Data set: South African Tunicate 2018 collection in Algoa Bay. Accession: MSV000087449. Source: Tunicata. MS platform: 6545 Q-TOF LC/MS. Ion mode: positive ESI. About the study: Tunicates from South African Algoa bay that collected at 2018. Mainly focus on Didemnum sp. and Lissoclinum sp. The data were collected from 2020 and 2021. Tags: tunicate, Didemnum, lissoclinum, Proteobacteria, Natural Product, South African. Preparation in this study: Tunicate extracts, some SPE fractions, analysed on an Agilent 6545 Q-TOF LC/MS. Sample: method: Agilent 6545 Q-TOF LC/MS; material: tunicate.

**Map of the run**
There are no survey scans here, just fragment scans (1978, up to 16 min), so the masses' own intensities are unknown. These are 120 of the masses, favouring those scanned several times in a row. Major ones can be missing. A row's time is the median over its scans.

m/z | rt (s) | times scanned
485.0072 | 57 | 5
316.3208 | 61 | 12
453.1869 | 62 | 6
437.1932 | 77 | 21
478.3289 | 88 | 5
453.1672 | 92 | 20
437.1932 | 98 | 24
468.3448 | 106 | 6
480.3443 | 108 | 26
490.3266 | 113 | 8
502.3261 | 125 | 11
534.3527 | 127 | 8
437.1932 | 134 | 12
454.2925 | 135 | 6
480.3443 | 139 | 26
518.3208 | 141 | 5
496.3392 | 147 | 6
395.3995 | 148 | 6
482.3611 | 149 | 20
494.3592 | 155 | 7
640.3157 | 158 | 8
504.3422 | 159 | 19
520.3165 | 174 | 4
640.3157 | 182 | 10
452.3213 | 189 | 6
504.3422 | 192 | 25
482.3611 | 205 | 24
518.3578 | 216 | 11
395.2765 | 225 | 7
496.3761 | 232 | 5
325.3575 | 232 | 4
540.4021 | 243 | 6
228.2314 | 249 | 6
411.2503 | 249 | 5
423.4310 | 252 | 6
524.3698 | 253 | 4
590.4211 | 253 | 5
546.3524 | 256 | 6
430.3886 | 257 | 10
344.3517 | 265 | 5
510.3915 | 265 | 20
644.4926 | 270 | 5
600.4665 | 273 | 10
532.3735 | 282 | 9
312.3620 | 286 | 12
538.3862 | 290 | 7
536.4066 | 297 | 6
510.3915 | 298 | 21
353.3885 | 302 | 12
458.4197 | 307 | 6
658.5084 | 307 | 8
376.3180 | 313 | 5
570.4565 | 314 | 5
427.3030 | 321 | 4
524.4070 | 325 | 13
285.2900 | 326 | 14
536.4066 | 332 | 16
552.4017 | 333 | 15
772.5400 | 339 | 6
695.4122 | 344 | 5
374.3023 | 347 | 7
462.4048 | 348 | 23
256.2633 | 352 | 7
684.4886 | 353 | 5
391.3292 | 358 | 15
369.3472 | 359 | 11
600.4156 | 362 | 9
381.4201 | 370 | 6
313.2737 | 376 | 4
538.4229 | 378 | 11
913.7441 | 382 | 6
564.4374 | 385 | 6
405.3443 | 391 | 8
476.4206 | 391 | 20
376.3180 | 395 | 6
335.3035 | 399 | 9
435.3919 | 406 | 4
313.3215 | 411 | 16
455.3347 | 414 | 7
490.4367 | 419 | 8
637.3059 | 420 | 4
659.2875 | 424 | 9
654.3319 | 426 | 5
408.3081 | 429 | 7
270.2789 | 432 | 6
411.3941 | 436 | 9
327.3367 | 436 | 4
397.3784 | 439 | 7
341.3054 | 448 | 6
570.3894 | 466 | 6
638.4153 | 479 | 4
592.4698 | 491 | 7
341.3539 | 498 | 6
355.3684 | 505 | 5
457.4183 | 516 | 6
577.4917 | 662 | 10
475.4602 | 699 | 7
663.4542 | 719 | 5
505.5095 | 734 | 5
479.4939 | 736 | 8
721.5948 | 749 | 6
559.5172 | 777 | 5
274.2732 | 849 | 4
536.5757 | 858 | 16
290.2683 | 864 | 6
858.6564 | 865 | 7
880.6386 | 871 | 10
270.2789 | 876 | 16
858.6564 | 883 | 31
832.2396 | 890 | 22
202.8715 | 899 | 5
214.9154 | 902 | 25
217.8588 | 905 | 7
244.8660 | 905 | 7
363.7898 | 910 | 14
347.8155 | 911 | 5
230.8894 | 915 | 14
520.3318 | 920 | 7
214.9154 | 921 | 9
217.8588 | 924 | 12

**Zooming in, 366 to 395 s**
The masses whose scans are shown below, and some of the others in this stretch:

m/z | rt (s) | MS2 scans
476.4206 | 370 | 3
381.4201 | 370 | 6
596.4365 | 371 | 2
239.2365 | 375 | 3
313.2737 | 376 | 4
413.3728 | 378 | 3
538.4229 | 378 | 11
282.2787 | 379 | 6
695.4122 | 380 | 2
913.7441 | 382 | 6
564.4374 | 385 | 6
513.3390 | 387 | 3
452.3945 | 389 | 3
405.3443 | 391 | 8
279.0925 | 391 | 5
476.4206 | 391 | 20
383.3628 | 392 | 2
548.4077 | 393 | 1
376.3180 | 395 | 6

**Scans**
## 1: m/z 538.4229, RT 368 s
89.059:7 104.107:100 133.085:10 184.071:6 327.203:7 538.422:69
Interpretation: C28H61NO6P+; most likely C28H60NO6P as [M+H]+. No structure assigned. Estimated probability 0.92. Class: Glycerophospholipids.
Fragment ions:
m/z 104.107 C5H14NO+
m/z 538.422 C28H61NO6P+ (precursor)
Structure candidates for C28H60NO6P [M+H]+, most likely first:
CC(C)CCCC(C)CCCC(C)CCCC(C)CCC(OP(=O)([O-])OCC[N+](C)(C)C)C(O)CO: 6%
CCCCCCCCCCCCCCCCCCOCC(COP(=O)([O-])OCC[N+](C)(C)C)OCC: 5%
CC(C)CCCC(C)CCCC(C)CCCC(C)CCOCC(O)COP(=O)([O-])OCC[N+](C)(C)C (in silico): 3%
something else: 86%

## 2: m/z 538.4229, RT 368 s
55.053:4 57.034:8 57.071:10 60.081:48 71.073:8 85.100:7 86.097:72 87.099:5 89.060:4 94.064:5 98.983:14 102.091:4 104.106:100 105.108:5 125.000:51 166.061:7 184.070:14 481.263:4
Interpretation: C28H61NO6P+; most likely C28H60NO6P as [M+H]+. No structure assigned. Estimated probability 0.86.
Fragment ions:
m/z 55.053 C4H7+
m/z 57.034 C3H5O+
m/z 57.071 C4H9+
m/z 60.081 C3H10N+
m/z 85.100 C6H13+
m/z 86.097 C5H12N+
m/z 94.064 C6H8N+
m/z 102.091 C5H12NO+
m/z 104.106 C5H14NO+
m/z 125.000 C2H6O4P+
m/z 166.061 C5H13NO3P+

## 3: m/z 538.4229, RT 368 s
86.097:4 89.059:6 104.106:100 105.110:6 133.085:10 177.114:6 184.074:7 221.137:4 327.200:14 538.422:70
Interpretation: C28H61NO6P+; most likely C28H60NO6P as [M+H]+. No structure assigned. Estimated probability 0.91. Class: Glycerophospholipids.
Fragment ions:
m/z 86.097 C5H12N+
m/z 104.106 C5H14NO+
m/z 538.422 C28H61NO6P+ (precursor)
Structure candidates for C28H60NO6P [M+H]+, most likely first:
CC(C)CCCC(C)CCCC(C)CCCC(C)CCC(OP(=O)([O-])OCC[N+](C)(C)C)C(O)CO: 6%
CCCCCCCCCCCCCCCCCCOCC(COP(=O)([O-])OCC[N+](C)(C)C)OCC: 5%
CC(C)CCCC(C)CCCC(C)CCCC(C)CCOCC(O)COP(=O)([O-])OCC[N+](C)(C)C (in silico): 3%
something else: 86%

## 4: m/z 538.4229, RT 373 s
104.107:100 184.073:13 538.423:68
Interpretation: C28H61NO6P+; most likely C28H60NO6P as [M+H]+. No structure assigned. Estimated probability 0.92. Class: Glycerophospholipids.
Fragment ions:
m/z 104.107 C5H14NO+
m/z 184.073 C5H15NO4P+
m/z 538.423 C28H61NO6P+ (precursor)
Structure candidates for C28H60NO6P [M+H]+, most likely first:
CC(C)CCCC(C)CCCC(C)CCCC(C)CCC(OP(=O)([O-])OCC[N+](C)(C)C)C(O)CO: 6%
CCCCCCCCCCCCCCCCCCOCC(COP(=O)([O-])OCC[N+](C)(C)C)OCC: 5%
CC(C)CCCC(C)CCCC(C)CCCC(C)CCOCC(O)COP(=O)([O-])OCC[N+](C)(C)C (in silico): 3%
something else: 86%

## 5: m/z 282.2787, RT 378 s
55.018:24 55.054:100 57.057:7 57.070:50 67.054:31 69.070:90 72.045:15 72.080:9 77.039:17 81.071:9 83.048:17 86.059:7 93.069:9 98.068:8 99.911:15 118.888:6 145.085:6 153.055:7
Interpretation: Composition C18H36NO+; not identified further. Estimated probability 1.00. Class: Fatty Acyls. May be an in-source fragment.
Fragment ions:
m/z 55.018 C3H3O+
m/z 55.054 C4H7+
m/z 57.070 C4H9+
m/z 67.054 C5H7+
m/z 69.070 C5H9+
m/z 72.045 C3H6NO+
m/z 72.080 C4H10N+
m/z 77.039 C6H5+
m/z 83.048 C5H7O+
m/z 86.059 C4H8NO+
m/z 93.069 C7H9+

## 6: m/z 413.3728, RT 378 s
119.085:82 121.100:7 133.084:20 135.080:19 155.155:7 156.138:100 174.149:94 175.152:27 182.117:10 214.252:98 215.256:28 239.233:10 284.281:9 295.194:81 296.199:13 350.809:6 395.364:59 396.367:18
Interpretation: Best ion formula, uncertain: C24H49N2O3+. Estimated probability 0.63.
Fragment ions:
m/z 119.085 C9H11+
m/z 121.100 C9H13+
m/z 135.080 C9H11O+
m/z 156.138 C9H18NO+
m/z 174.149 C9H20NO2+
m/z 182.117 C10H16NO2+
m/z 214.252 C14H32N+

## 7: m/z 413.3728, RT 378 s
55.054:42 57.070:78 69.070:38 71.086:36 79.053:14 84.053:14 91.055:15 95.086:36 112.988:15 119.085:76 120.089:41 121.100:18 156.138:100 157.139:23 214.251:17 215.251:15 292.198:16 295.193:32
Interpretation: Ranked ion formulas (unconfirmed): C24H49N2O3+, score 0.49. Low-mass fragments fit 156.138 C9H18NO+, 121.100 C9H13+, 119.085 C9H11+, 91.055 C7H7+, 79.053 C6H7+, 71.086 C5H11+, 69.070 C5H9+, 57.070 C4H9+, 55.054 C4H7+.

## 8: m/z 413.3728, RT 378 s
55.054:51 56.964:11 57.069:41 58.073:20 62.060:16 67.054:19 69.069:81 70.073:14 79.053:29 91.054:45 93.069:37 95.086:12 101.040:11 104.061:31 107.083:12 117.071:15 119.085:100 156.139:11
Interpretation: Ranked ion formulas (unconfirmed): C24H49N2O3+, score 0.51. If right, neutral C24H48N2O3, [M+H]+. If C24H49N2O3+: assigned ions: 119.085 C9H11+, 93.069 C7H9+, 91.054 C7H7+, 79.053 C6H7+, 69.069 C5H9+, 67.054 C5H7+, 62.060 C2H8NO+, 57.069 C4H9+, 55.054 C4H7+.

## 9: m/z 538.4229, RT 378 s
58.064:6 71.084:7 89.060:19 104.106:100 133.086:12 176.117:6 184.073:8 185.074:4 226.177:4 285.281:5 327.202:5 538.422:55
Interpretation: C28H61NO6P+; most likely C28H60NO6P as [M+H]+. No structure assigned. Estimated probability 0.85. Class: Glycerophospholipids. This scan alone may not settle the call.
Fragment ions:
m/z 58.064 C3H8N+
m/z 104.106 C5H14NO+
m/z 184.073 C5H15NO4P+
m/z 538.422 C28H61NO6P+ (precursor)

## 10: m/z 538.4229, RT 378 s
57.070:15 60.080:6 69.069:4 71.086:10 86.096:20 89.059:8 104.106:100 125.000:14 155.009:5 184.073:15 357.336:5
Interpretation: C28H61NO6P+; most likely C28H60NO6P as [M+H]+. No structure assigned. Estimated probability 0.85.
Fragment ions:
m/z 57.070 C4H9+
m/z 60.080 C3H10N+
m/z 69.069 C5H9+
m/z 71.086 C5H11+
m/z 86.096 C5H12N+
m/z 104.106 C5H14NO+
m/z 125.000 C2H6O4P+
m/z 155.009 C3H8O5P+
m/z 184.073 C5H15NO4P+
m/z 357.336 C22H45O3+

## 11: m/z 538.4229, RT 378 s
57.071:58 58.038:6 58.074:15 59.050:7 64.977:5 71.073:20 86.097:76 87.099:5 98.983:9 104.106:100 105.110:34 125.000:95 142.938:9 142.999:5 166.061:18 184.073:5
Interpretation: Composition C28H61NO6P+; not identified further. Estimated probability 1.00.
Fragment ions:
m/z 57.071 C4H9+
m/z 86.097 C5H12N+
m/z 104.106 C5H14NO+
m/z 125.000 C2H6O4P+
m/z 166.061 C5H13NO3P+
m/z 184.073 C5H15NO4P+

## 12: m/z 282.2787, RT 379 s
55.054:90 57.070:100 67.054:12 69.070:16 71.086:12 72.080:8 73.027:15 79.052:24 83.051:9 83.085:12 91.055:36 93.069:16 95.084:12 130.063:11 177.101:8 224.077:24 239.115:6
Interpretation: Composition C18H36NO+; not identified further. Estimated probability 1.00. Class: Fatty Acyls. May be an in-source fragment.
Fragment ions:
m/z 55.054 C4H7+
m/z 57.070 C4H9+
m/z 67.054 C5H7+
m/z 69.070 C5H9+
m/z 71.086 C5H11+
m/z 72.080 C4H10N+
m/z 83.085 C6H11+
m/z 91.055 C7H7+
m/z 93.069 C7H9+

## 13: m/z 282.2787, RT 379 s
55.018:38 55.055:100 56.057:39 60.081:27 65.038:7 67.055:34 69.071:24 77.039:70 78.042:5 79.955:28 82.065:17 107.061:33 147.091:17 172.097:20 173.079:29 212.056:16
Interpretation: Best ion formula, uncertain: C18H36NO+. May be an in-source fragment. Estimated probability 0.90.
Fragment ions:
m/z 55.018 C3H3O+
m/z 55.055 C4H7+
m/z 60.081 C3H10N+
m/z 65.038 C5H5+
m/z 67.055 C5H7+
m/z 77.039 C6H5+
m/z 82.065 C5H8N+

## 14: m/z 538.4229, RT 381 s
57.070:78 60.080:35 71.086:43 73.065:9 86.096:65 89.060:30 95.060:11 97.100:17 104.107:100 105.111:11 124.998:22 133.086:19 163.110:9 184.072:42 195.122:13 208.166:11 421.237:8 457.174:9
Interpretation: A weak lead: LPC O-20:0, C28H60NO6P, [M+H]+. Estimated probability 0.58.
Fragment ions:
m/z 57.070 C4H9+
m/z 60.080 C3H10N+
m/z 71.086 C5H11+
m/z 73.065 C4H9O+
m/z 86.096 C5H12N+
m/z 104.107 C5H14NO+
m/z 184.072 C5H15NO4P+

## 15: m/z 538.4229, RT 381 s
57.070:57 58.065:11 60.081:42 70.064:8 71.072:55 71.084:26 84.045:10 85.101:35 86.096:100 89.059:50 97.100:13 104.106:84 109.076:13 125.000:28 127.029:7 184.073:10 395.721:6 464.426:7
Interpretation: C28H61NO6P+; most likely C28H60NO6P as [M+H]+. No structure assigned. Estimated probability 0.90. Class: Glycerophospholipids.
Fragment ions:
m/z 57.070 C4H9+
m/z 58.065 C3H8N+
m/z 60.081 C3H10N+
m/z 70.064 C4H8N+
m/z 84.045 C4H6NO+
m/z 85.101 C6H13+
m/z 86.096 C5H12N+
m/z 97.100 C7H13+
m/z 104.106 C5H14NO+
m/z 125.000 C2H6O4P+
m/z 184.073 C5H15NO4P+

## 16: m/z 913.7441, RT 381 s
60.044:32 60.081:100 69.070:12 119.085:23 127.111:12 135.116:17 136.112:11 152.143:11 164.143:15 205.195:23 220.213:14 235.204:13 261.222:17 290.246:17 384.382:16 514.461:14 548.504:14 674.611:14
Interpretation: Low-mass fragments fit 164.143 C11H18N+, 152.143 C10H18N+, 136.112 C9H14N+, 135.116 C10H15+, 119.085 C9H11+, 69.070 C5H9+, 60.081 C3H10N+, 60.044 C2H6NO+.

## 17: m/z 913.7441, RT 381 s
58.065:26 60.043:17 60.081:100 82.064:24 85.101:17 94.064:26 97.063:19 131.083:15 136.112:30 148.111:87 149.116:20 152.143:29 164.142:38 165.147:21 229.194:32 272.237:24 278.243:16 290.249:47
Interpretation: Low-mass fragments fit 164.142 C11H18N+, 152.143 C10H18N+, 148.111 C10H14N+, 136.112 C9H14N+, 94.064 C6H8N+, 85.101 C6H13+, 60.081 C3H10N+, 58.065 C3H8N+.

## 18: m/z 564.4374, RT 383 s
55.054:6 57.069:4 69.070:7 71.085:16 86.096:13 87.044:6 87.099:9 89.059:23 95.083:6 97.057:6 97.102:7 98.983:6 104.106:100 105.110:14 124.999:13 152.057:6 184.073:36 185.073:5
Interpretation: Likely the lipid LPC O-22:1 (C30H62NO6P, [M+H]+). Estimated probability 0.82.
Fragment ions:
m/z 55.054 C4H7+
m/z 57.069 C4H9+
m/z 69.070 C5H9+
m/z 71.085 C5H11+
m/z 86.096 C5H12N+
m/z 87.044 C4H7O2+
m/z 97.102 C7H13+
m/z 98.983 H4O4P+
m/z 104.106 C5H14NO+
m/z 124.999 C2H6O4P+
m/z 184.073 C5H15NO4P+

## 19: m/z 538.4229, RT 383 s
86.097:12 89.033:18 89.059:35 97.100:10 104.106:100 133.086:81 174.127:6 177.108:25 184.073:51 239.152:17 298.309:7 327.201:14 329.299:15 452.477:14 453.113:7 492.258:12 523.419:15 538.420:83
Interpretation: C28H61NO6P+; most likely C28H60NO6P as [M+H]+. No structure assigned. Estimated probability 0.82. Class: Glycerophospholipids.
Fragment ions:
m/z 86.097 C5H12N+
m/z 104.106 C5H14NO+
m/z 174.127 C12H16N+
m/z 184.073 C5H15NO4P+
m/z 298.309 C19H40NO+
m/z 538.420 C28H61NO6P+ (precursor)

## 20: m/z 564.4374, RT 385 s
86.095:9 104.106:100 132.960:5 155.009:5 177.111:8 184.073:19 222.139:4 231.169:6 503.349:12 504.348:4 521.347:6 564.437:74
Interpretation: Likely the lipid LPC O-22:1 (C30H62NO6P, [M+H]+). Estimated probability 0.75.
Fragment ions:
m/z 104.106 C5H14NO+
m/z 155.009 C3H8O5P+
m/z 184.073 C5H15NO4P+
m/z 564.437 C30H63NO6P+ (precursor)

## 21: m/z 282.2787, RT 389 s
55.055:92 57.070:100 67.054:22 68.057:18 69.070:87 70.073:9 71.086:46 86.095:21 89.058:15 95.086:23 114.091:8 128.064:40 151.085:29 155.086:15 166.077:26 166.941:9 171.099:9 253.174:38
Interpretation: Composition C18H36NO+; not identified further. Estimated probability 0.99.
Fragment ions:
m/z 55.055 C4H7+
m/z 57.070 C4H9+
m/z 67.054 C5H7+
m/z 69.070 C5H9+
m/z 71.086 C5H11+
m/z 114.091 C6H12NO+

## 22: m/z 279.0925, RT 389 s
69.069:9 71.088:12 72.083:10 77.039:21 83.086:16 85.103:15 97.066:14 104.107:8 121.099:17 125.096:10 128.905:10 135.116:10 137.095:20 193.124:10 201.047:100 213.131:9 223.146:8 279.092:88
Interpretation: Best ion formula, uncertain: C18H16OP+.

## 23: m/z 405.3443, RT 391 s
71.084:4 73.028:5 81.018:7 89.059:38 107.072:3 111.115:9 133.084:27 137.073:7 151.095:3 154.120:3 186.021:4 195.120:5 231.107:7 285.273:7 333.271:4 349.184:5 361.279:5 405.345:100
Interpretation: Best ion formula, uncertain: C23H46N2NaO2+. Another ion of the same compound would help confirm this.

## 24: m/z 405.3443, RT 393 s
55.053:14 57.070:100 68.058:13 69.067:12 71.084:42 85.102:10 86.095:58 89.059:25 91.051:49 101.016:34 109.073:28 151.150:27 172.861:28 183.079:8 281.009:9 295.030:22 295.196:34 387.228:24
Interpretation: Best ion formula, uncertain: C23H46N2NaO2+. Another ion of the same compound would help confirm this. Some main peaks are unassigned, so the spectrum may be mixed.

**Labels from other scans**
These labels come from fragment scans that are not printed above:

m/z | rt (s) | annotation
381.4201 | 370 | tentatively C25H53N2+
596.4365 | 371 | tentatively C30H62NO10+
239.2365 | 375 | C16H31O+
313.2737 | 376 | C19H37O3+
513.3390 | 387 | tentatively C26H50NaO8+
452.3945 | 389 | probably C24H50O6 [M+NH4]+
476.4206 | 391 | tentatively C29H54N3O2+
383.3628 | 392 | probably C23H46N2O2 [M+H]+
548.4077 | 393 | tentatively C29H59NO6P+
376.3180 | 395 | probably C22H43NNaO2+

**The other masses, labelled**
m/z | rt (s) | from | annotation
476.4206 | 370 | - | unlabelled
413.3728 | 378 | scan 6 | tentatively C24H49N2O3+
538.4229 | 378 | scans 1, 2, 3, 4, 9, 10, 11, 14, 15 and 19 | tentatively LPC O-20:0, C28H60NO6P [M+H]+
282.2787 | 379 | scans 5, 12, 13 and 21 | C18H36NO+
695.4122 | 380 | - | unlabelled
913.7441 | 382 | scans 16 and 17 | unlabelled
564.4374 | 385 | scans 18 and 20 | likely LPC O-22:1, C30H62NO6P [M+H]+
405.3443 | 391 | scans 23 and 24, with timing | probably [M+Na]+ of the molecule that gives 383.3628 (C23H46N2O2)
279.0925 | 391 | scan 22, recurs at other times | tentatively C18H16OP+ (perhaps background, or a peak's tail)

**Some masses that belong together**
- At 392 s, 2 masses probably come from one molecule, C23H46N2O2: 383.3628 [M+H]+ and 405.3443 [M+Na]+.